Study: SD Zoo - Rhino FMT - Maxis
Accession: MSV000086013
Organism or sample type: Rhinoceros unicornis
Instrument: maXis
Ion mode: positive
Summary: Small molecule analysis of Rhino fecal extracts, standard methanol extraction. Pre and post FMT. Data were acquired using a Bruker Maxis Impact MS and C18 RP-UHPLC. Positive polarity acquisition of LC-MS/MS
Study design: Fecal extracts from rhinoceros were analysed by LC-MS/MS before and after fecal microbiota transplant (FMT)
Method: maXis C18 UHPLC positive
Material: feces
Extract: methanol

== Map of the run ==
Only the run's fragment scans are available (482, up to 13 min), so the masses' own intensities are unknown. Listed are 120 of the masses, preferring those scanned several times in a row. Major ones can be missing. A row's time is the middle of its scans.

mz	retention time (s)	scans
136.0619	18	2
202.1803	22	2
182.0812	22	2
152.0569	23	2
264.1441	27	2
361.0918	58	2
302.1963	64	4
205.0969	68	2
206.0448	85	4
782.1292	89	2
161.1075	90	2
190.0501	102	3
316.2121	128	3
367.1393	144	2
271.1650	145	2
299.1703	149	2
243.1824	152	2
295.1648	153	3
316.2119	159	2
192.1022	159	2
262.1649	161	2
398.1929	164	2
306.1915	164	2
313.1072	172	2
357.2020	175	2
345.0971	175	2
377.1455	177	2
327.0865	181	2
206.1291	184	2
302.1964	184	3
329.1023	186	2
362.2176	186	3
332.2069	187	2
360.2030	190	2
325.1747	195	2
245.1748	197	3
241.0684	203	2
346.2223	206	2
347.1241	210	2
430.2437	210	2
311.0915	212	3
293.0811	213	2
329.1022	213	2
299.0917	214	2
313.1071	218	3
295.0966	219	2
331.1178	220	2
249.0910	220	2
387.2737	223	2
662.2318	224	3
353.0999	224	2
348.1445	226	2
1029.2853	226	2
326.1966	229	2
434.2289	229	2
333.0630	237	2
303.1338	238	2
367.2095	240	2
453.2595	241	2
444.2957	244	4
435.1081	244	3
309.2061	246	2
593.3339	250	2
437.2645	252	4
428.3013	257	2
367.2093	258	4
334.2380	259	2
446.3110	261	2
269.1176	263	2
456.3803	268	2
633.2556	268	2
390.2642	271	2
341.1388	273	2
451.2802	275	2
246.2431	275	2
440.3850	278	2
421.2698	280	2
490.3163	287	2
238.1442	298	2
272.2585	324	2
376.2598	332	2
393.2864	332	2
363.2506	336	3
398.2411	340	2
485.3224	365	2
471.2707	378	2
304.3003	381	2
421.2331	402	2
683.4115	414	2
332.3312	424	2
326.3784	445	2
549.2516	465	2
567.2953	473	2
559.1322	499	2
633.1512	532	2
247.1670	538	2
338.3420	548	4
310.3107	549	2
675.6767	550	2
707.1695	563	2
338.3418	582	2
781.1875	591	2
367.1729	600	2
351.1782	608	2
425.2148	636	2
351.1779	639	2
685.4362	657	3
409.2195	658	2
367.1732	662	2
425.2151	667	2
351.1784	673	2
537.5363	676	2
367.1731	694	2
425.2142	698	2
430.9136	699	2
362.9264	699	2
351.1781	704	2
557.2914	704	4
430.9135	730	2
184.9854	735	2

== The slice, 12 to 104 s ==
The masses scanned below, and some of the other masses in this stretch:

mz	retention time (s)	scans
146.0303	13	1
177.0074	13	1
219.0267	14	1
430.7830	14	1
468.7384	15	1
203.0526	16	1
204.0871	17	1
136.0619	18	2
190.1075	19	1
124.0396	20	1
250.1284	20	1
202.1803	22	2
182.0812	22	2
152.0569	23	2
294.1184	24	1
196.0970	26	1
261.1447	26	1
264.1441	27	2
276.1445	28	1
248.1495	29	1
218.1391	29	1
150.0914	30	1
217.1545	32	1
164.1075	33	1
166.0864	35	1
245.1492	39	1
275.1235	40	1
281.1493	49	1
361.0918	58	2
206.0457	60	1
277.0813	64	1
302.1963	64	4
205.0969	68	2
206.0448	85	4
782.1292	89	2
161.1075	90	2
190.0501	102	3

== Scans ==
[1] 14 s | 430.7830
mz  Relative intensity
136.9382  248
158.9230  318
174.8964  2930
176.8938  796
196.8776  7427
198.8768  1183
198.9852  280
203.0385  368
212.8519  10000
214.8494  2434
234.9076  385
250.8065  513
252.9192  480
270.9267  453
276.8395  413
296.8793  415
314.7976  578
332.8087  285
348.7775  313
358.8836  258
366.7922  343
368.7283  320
Likely inorganic or metal-containing ion.

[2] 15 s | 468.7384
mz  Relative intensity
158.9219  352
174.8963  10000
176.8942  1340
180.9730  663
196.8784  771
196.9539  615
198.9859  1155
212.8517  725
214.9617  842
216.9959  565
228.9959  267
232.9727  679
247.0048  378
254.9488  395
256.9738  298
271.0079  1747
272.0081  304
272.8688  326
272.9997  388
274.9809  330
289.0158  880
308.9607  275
Likely inorganic or metal-containing ion.

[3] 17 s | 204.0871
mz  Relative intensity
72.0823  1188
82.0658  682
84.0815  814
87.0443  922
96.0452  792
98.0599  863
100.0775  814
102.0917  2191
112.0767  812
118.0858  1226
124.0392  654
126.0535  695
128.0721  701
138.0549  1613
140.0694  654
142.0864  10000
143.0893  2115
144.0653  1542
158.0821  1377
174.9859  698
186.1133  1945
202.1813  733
Tentative composition C8H14NO5+.
Peak assignments:
- m/z 82.0658 C5H8N+
- m/z 84.0815 C5H10N+
- m/z 87.0443 C4H7O2+
- m/z 96.0452 C5H6NO+
- m/z 98.0599 C5H8NO+
- m/z 102.0917 C5H12NO+
- m/z 112.0767 C6H10NO+
- m/z 118.0858 C5H12NO2+
- m/z 124.0392 C6H6NO2+
- m/z 138.0549 C7H8NO2+
- m/z 142.0864 C7H12NO2+
- m/z 144.0653 C6H10NO3+
- m/z 158.0821 C7H12NO3+

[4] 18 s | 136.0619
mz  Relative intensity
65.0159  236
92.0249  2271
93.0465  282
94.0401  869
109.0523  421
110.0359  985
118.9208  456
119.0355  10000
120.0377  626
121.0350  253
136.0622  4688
Tentative composition C5H6N5+. This spectrum alone may not be enough to confirm it.
Peak assignments:
- m/z 92.0249 C4H2N3+
- m/z 94.0401 C4H4N3+
- m/z 119.0355 C5H3N4+
- m/z 136.0622 C5H6N5+ precursor

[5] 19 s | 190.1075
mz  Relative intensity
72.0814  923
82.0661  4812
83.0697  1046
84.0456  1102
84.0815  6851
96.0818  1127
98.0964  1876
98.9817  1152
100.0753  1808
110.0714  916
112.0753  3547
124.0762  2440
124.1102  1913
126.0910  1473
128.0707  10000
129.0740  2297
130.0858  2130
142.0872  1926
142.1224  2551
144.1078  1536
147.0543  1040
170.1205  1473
Ion formula C8H16NO4+; adduct and structure open.
Peak assignments:
- m/z 72.0814 C4H10N+
- m/z 82.0661 C5H8N+
- m/z 84.0815 C5H10N+
- m/z 96.0818 C6H10N+
- m/z 98.0964 C6H12N+
- m/z 100.0753 C5H10NO+
- m/z 112.0753 C6H10NO+
- m/z 124.0762 C7H10NO+
- m/z 126.0910 C7H12NO+
- m/z 128.0707 C6H10NO2+
- m/z 130.0858 C6H12NO2+
- m/z 142.0872 C7H12NO2+

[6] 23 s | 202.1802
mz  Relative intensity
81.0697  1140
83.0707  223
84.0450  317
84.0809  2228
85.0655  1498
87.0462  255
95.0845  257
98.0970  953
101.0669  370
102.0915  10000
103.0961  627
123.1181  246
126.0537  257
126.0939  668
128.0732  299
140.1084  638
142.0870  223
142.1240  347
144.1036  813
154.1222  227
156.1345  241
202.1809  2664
Likely 4-Hydroxy-1-(2-hydroxyethyl)-2,2,6,6-tetramethylpiperidine, CC1(C)CC(O)CC(C)(C)N1CCO (C11H23NO2, [M+H]+). Class: Piperidines.
Candidates for C11H23NO2 [M+H]+, with the chance of each:
- 4-Hydroxy-1-(2-hydroxyethyl)-2,2,6,6-tetramethylpiperidine, CC1(C)CC(O)CC(C)(C)N1CCO 0.75
- 1-hydroxy-2,2,6-trimethyl-6-propylpiperidin-4-ol, CCCC1(C)CC(O)CC(C)(C)N1O 0.03
- other 0.22
Peak assignments:
- m/z 81.0697 C6H9+
- m/z 84.0809 C5H10N+ tetrahydropyridinium (piperidine type)
- m/z 85.0655 C5H9O+
- m/z 98.0970 C6H12N+
- m/z 102.0915 C5H12NO+
- m/z 202.1809 C11H24NO2+ precursor

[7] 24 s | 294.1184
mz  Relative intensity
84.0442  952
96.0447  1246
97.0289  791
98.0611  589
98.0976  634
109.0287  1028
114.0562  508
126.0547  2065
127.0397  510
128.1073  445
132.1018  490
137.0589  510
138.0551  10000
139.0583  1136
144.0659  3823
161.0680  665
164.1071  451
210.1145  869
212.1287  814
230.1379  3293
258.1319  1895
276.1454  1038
Tentatively N-Acetylmuramic Acid, CC(=O)NC1C(O)OC(CO)C(O)C1OC(C)C(=O)O or a related isomer (C11H19NO8, [M+H]+).
Peak assignments:
- m/z 84.0442 C4H6NO+
- m/z 96.0447 C5H6NO+
- m/z 97.0289 C5H5O2+
- m/z 98.0611 C5H8NO+
- m/z 109.0287 C6H5O2+
- m/z 126.0547 C6H8NO2+
- m/z 127.0397 C6H7O3+
- m/z 128.1073 C7H14NO+
- m/z 132.1018 C6H14NO2+
- m/z 138.0551 C7H8NO2+
- m/z 144.0659 C6H10NO3+
- m/z 164.1071 C10H14NO+

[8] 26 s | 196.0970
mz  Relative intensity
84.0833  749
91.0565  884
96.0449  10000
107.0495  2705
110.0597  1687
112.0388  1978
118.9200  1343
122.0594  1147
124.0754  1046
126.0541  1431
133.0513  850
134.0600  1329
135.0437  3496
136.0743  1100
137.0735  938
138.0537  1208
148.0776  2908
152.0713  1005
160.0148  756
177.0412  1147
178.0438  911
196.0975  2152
Ion C10H14NO3+, likely [M+H]+ of C10H13NO3; structure open.
Peak assignments:
- m/z 96.0449 C5H6NO+
- m/z 107.0495 C7H7O+
- m/z 110.0597 C6H8NO+
- m/z 112.0388 C5H6NO2+
- m/z 122.0594 C7H8NO+
- m/z 124.0754 C7H10NO+
- m/z 134.0600 C8H8NO+
- m/z 135.0437 C8H7O2+
- m/z 152.0713 C8H10NO2+
- m/z 196.0975 C10H14NO3+ precursor

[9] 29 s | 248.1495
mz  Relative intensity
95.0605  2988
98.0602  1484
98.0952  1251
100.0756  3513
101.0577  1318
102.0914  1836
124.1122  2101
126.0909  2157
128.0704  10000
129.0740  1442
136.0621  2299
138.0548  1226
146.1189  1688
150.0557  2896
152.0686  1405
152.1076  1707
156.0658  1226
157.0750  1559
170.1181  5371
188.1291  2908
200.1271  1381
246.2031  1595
Tentative composition C11H22NO5+.
Peak assignments:
- m/z 98.0602 C5H8NO+
- m/z 100.0756 C5H10NO+
- m/z 102.0914 C5H12NO+
- m/z 124.1122 C8H14N+
- m/z 126.0909 C7H12NO+
- m/z 128.0704 C6H10NO2+
- m/z 150.0557 C8H8NO2+
- m/z 152.1076 C9H14NO+
- m/z 170.1181 C9H16NO2+
- m/z 188.1291 C9H18NO3+

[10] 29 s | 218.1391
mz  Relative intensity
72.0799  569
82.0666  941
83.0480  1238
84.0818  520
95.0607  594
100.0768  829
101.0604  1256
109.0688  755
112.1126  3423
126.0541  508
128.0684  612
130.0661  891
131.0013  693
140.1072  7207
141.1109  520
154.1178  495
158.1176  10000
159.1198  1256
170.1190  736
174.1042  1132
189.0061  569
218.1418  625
Ion formula C10H20NO4+; adduct and structure open.
Peak assignments:
- m/z 72.0799 C4H10N+
- m/z 84.0818 C5H10N+
- m/z 100.0768 C5H10NO+
- m/z 101.0604 C5H9O2+
- m/z 112.1126 C7H14N+
- m/z 130.0661 C9H8N+
- m/z 140.1072 C8H14NO+
- m/z 158.1176 C8H16NO2+

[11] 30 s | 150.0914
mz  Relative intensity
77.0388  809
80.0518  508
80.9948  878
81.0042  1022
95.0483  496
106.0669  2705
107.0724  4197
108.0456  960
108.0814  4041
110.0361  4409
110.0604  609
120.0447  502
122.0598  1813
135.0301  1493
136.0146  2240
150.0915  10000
Ion C9H12NO+, likely [M+H]+ of C9H11NO; structure open.

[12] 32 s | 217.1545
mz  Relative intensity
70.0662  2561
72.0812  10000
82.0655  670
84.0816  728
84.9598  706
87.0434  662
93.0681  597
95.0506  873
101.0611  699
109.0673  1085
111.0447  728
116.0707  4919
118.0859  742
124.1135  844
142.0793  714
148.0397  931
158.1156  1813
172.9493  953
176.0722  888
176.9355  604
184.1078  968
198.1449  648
Ion C10H21N2O3+, likely [M+H]+ of C10H20N2O3; structure open.
Peak assignments:
- m/z 70.0662 C4H8N+
- m/z 72.0812 C4H10N+
- m/z 82.0655 C5H8N+
- m/z 84.0816 C5H10N+
- m/z 87.0434 C4H7O2+
- m/z 111.0447 C6H7O2+
- m/z 116.0707 C5H10NO2+
- m/z 118.0859 C5H12NO2+

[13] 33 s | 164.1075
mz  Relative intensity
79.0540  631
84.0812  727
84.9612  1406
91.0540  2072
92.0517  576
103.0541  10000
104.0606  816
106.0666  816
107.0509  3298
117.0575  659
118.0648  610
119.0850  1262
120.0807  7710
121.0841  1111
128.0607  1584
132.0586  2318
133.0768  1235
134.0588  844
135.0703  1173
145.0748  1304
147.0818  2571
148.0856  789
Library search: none. Formula: undetermined. Mass differences fit NH3 to 147.0818, CH3NO to 119.0850. Low-mass fragments fit 120.0807 C8H10N+, 118.0648 C8H8N+, 103.0541 C8H7+, 91.0540 C7H7+, 84.0812 C5H10N+, 79.0540 C6H7+.

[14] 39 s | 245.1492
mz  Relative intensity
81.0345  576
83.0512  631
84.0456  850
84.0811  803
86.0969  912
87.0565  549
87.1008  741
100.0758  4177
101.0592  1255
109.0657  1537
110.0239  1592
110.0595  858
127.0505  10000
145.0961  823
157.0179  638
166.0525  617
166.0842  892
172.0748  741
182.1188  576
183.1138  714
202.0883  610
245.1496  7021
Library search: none. Formula: undetermined. Low-mass fragments fit 127.0505 C5H7N2O2+, 100.0758 C5H10NO+, 86.0969 C5H12N+, 84.0811 C5H10N+.

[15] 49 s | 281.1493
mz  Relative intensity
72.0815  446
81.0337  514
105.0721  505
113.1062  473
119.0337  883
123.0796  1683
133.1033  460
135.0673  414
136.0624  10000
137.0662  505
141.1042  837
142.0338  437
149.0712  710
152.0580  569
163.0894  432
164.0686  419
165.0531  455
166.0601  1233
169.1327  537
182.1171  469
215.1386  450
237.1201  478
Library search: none. Formula: undetermined. Low-mass fragments fit 136.0624 C5H6N5+, 81.0337 C5H5O+.

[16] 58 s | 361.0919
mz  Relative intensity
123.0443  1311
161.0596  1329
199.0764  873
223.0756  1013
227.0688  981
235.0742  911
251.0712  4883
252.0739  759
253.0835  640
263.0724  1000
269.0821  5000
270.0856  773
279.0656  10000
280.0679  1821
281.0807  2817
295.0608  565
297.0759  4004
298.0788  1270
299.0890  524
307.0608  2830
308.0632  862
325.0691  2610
Ion C18H17O8+, likely [M+H]+ of C18H16O8; structure open.
Peak assignments:
- m/z 123.0443 C7H7O2+
- m/z 161.0596 C10H9O2+
- m/z 199.0764 C13H11O2+
- m/z 223.0756 C15H11O2+
- m/z 251.0712 C16H11O3+
- m/z 269.0821 C16H13O4+
- m/z 279.0656 C17H11O4+
- m/z 281.0807 C17H13O4+
- m/z 295.0608 C17H11O5+
- m/z 297.0759 C17H13O5+
- m/z 307.0608 C18H11O5+

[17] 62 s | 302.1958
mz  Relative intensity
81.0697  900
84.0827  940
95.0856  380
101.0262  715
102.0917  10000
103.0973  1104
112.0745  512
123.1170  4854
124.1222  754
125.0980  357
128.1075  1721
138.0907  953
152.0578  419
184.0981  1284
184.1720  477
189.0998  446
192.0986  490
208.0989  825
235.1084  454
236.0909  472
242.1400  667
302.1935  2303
Tentatively CC1(C)CC(OC(=O)CCC(=O)O)CC(C)(C)N1CCO (C15H27NO5, [M+H]+).
Candidates for C15H27NO5 [M+H]+, with the chance of each:
- CC1(C)CC(OC(=O)CCC(=O)O)CC(C)(C)N1CCO 0.62
- CC1(C)CC(O)CC(C)(C)N1CCOC(=O)CCC(=O)O 0.05
- CCON1C(C)(C)CC(OC(=O)CCC(=O)O)CC1(C)C 0.04
- CC(O)N1C(C)(C)CC(OC(=O)CCC(=O)O)CC1(C)C 0.03
- other 0.26
Peak assignments:
- m/z 81.0697 C6H9+
- m/z 102.0917 C5H12NO+
- m/z 123.1170 C9H15+
- m/z 128.1075 C7H14NO+
- m/z 138.0907 C8H12NO+
- m/z 242.1400 C12H20NO4+
- m/z 302.1935 C15H28NO5+ precursor

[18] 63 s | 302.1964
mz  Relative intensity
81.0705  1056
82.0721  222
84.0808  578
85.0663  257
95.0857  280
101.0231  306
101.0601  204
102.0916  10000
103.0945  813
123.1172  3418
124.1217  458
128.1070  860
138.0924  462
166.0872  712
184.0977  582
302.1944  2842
Tentatively CC1(C)CC(OC(=O)CCC(=O)O)CC(C)(C)N1CCO (C15H27NO5, [M+H]+).
Candidates for C15H27NO5 [M+H]+, with the chance of each:
- CC1(C)CC(OC(=O)CCC(=O)O)CC(C)(C)N1CCO 0.64
- CC1(C)CC(O)CC(C)(C)N1CCOC(=O)CCC(=O)O 0.05
- CCON1C(C)(C)CC(OC(=O)CCC(=O)O)CC1(C)C 0.04
- CC(O)N1C(C)(C)CC(OC(=O)CCC(=O)O)CC1(C)C 0.03
- other 0.24
Peak assignments:
- m/z 81.0705 C6H9+
- m/z 84.0808 C5H10N+
- m/z 102.0916 C5H12NO+
- m/z 123.1172 C9H15+
- m/z 128.1070 C7H14NO+
- m/z 138.0924 C8H12NO+
- m/z 166.0872 C9H12NO2+
- m/z 184.0977 C9H14NO3+
- m/z 302.1944 C15H28NO5+ precursor

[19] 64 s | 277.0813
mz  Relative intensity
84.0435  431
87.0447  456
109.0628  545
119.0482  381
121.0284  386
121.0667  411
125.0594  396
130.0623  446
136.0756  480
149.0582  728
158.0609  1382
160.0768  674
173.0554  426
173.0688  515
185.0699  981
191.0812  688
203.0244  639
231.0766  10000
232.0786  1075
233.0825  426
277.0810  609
Ion C13H13N2O5+, likely [M+H]+ of C13H12N2O5; structure open.
Peak assignments:
- m/z 84.0435 C4H6NO+
- m/z 87.0447 C4H7O2+
- m/z 136.0756 C8H10NO+
- m/z 158.0609 C10H8NO+
- m/z 160.0768 C10H10NO+
- m/z 173.0554 C6H9N2O4+
- m/z 191.0812 C10H11N2O2+
- m/z 231.0766 C12H11N2O3+
- m/z 277.0810 C13H13N2O5+ precursor

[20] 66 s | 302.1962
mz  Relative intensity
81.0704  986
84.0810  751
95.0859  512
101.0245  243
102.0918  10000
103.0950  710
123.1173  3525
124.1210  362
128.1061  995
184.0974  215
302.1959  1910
Tentatively CC1(C)CC(OC(=O)CCC(=O)O)CC(C)(C)N1CCO (C15H27NO5, [M+H]+).
Candidates for C15H27NO5 [M+H]+, with the chance of each:
- CC1(C)CC(OC(=O)CCC(=O)O)CC(C)(C)N1CCO 0.66
- CC1(C)CC(O)CC(C)(C)N1CCOC(=O)CCC(=O)O 0.05
- CCON1C(C)(C)CC(OC(=O)CCC(=O)O)CC1(C)C 0.04
- CC(O)N1C(C)(C)CC(OC(=O)CCC(=O)O)CC1(C)C 0.03
- other 0.22
Peak assignments:
- m/z 81.0704 C6H9+
- m/z 84.0810 C5H10N+
- m/z 95.0859 C7H11+
- m/z 102.0918 C5H12NO+
- m/z 123.1173 C9H15+
- m/z 302.1959 C15H28NO5+ precursor

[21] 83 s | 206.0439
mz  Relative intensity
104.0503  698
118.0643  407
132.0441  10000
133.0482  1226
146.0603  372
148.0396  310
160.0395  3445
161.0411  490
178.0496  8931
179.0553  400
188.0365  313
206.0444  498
Likely xanthurenic acid, O=C(O)c1cc(O)c2cccc(O)c2n1 (C10H7NO4, [M+H]+).
Candidates for C10H7NO4 [M+H]+, with the chance of each:
- xanthurenic acid, O=C(O)c1cc(O)c2cccc(O)c2n1 0.75
- other 0.25
Peak assignments:
- m/z 104.0503 C7H6N+
- m/z 118.0643 C8H8N+
- m/z 132.0441 C8H6NO+
- m/z 160.0395 C9H6NO2+
- m/z 178.0496 C9H8NO3+
- m/z 206.0444 C10H8NO4+ precursor

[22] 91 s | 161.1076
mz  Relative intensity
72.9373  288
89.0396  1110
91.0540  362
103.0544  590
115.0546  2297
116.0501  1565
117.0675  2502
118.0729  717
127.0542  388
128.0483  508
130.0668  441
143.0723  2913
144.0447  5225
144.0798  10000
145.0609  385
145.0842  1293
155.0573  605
Ion formula C10H13N2+; adduct and structure open. Another ion of the same compound would help confirm this.

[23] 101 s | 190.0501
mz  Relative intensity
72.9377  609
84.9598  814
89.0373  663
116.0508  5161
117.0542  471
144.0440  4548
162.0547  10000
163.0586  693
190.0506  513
Likely Kynurenic acid, O=C(O)c1cc(=O)c2ccccc2[nH]1 (C10H7NO3, [M+H]+). A better scan would help confirm this.
Candidates for C10H7NO3 [M+H]+, with the chance of each:
- Kynurenic acid, O=C(O)c1cc(=O)c2ccccc2[nH]1 0.83
- other 0.17
Peak assignments:
- m/z 144.0440 C9H6NO+
- m/z 162.0547 C9H8NO2+
- m/z 190.0506 C10H8NO3+ precursor

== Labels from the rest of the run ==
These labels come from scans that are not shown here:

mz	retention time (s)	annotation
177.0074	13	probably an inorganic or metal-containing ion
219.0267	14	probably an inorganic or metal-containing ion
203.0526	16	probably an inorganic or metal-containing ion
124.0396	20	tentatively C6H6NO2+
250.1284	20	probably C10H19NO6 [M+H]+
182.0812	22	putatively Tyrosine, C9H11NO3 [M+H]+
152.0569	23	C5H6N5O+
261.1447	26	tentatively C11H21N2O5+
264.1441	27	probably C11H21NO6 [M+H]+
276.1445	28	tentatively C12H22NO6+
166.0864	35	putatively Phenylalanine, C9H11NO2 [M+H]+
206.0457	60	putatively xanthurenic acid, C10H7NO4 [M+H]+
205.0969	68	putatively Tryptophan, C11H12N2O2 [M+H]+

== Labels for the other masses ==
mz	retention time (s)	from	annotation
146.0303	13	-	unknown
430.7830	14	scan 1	probably an inorganic or metal-containing ion
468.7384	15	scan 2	probably an inorganic or metal-containing ion
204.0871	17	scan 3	tentatively C8H14NO5+
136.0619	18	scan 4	tentatively C5H6N5+
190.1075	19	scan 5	C8H16NO4+
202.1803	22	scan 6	likely 4-Hydroxy-1-(2-hydroxyethyl)-2,2,6,6-tetramethylpiperidine, C11H23NO2 [M+H]+, usually a lab contaminant
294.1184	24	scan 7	tentatively N-Acetylmuramic Acid or an isomer, C11H19NO8 [M+H]+
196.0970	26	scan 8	probably C10H13NO3 [M+H]+
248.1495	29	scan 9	tentatively C11H22NO5+
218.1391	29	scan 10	C10H20NO4+
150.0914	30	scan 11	probably C9H11NO [M+H]+
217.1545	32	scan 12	probably C10H20N2O3 [M+H]+
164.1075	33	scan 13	unknown
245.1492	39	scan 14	unknown
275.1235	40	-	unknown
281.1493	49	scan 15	unknown
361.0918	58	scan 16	probably C18H16O8 [M+H]+
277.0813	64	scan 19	probably C13H12N2O5 [M+H]+
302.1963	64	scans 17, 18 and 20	tentatively CC1(C)CC(OC(=O)CCC(=O)O)CC(C)(C)N1CCO, C15H27NO5 [M+H]+, usually a lab contaminant
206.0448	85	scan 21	likely xanthurenic acid, C10H7NO4 [M+H]+
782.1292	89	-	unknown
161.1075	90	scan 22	probably C10H13N2+
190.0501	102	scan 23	likely Kynurenic acid, C10H7NO3 [M+H]+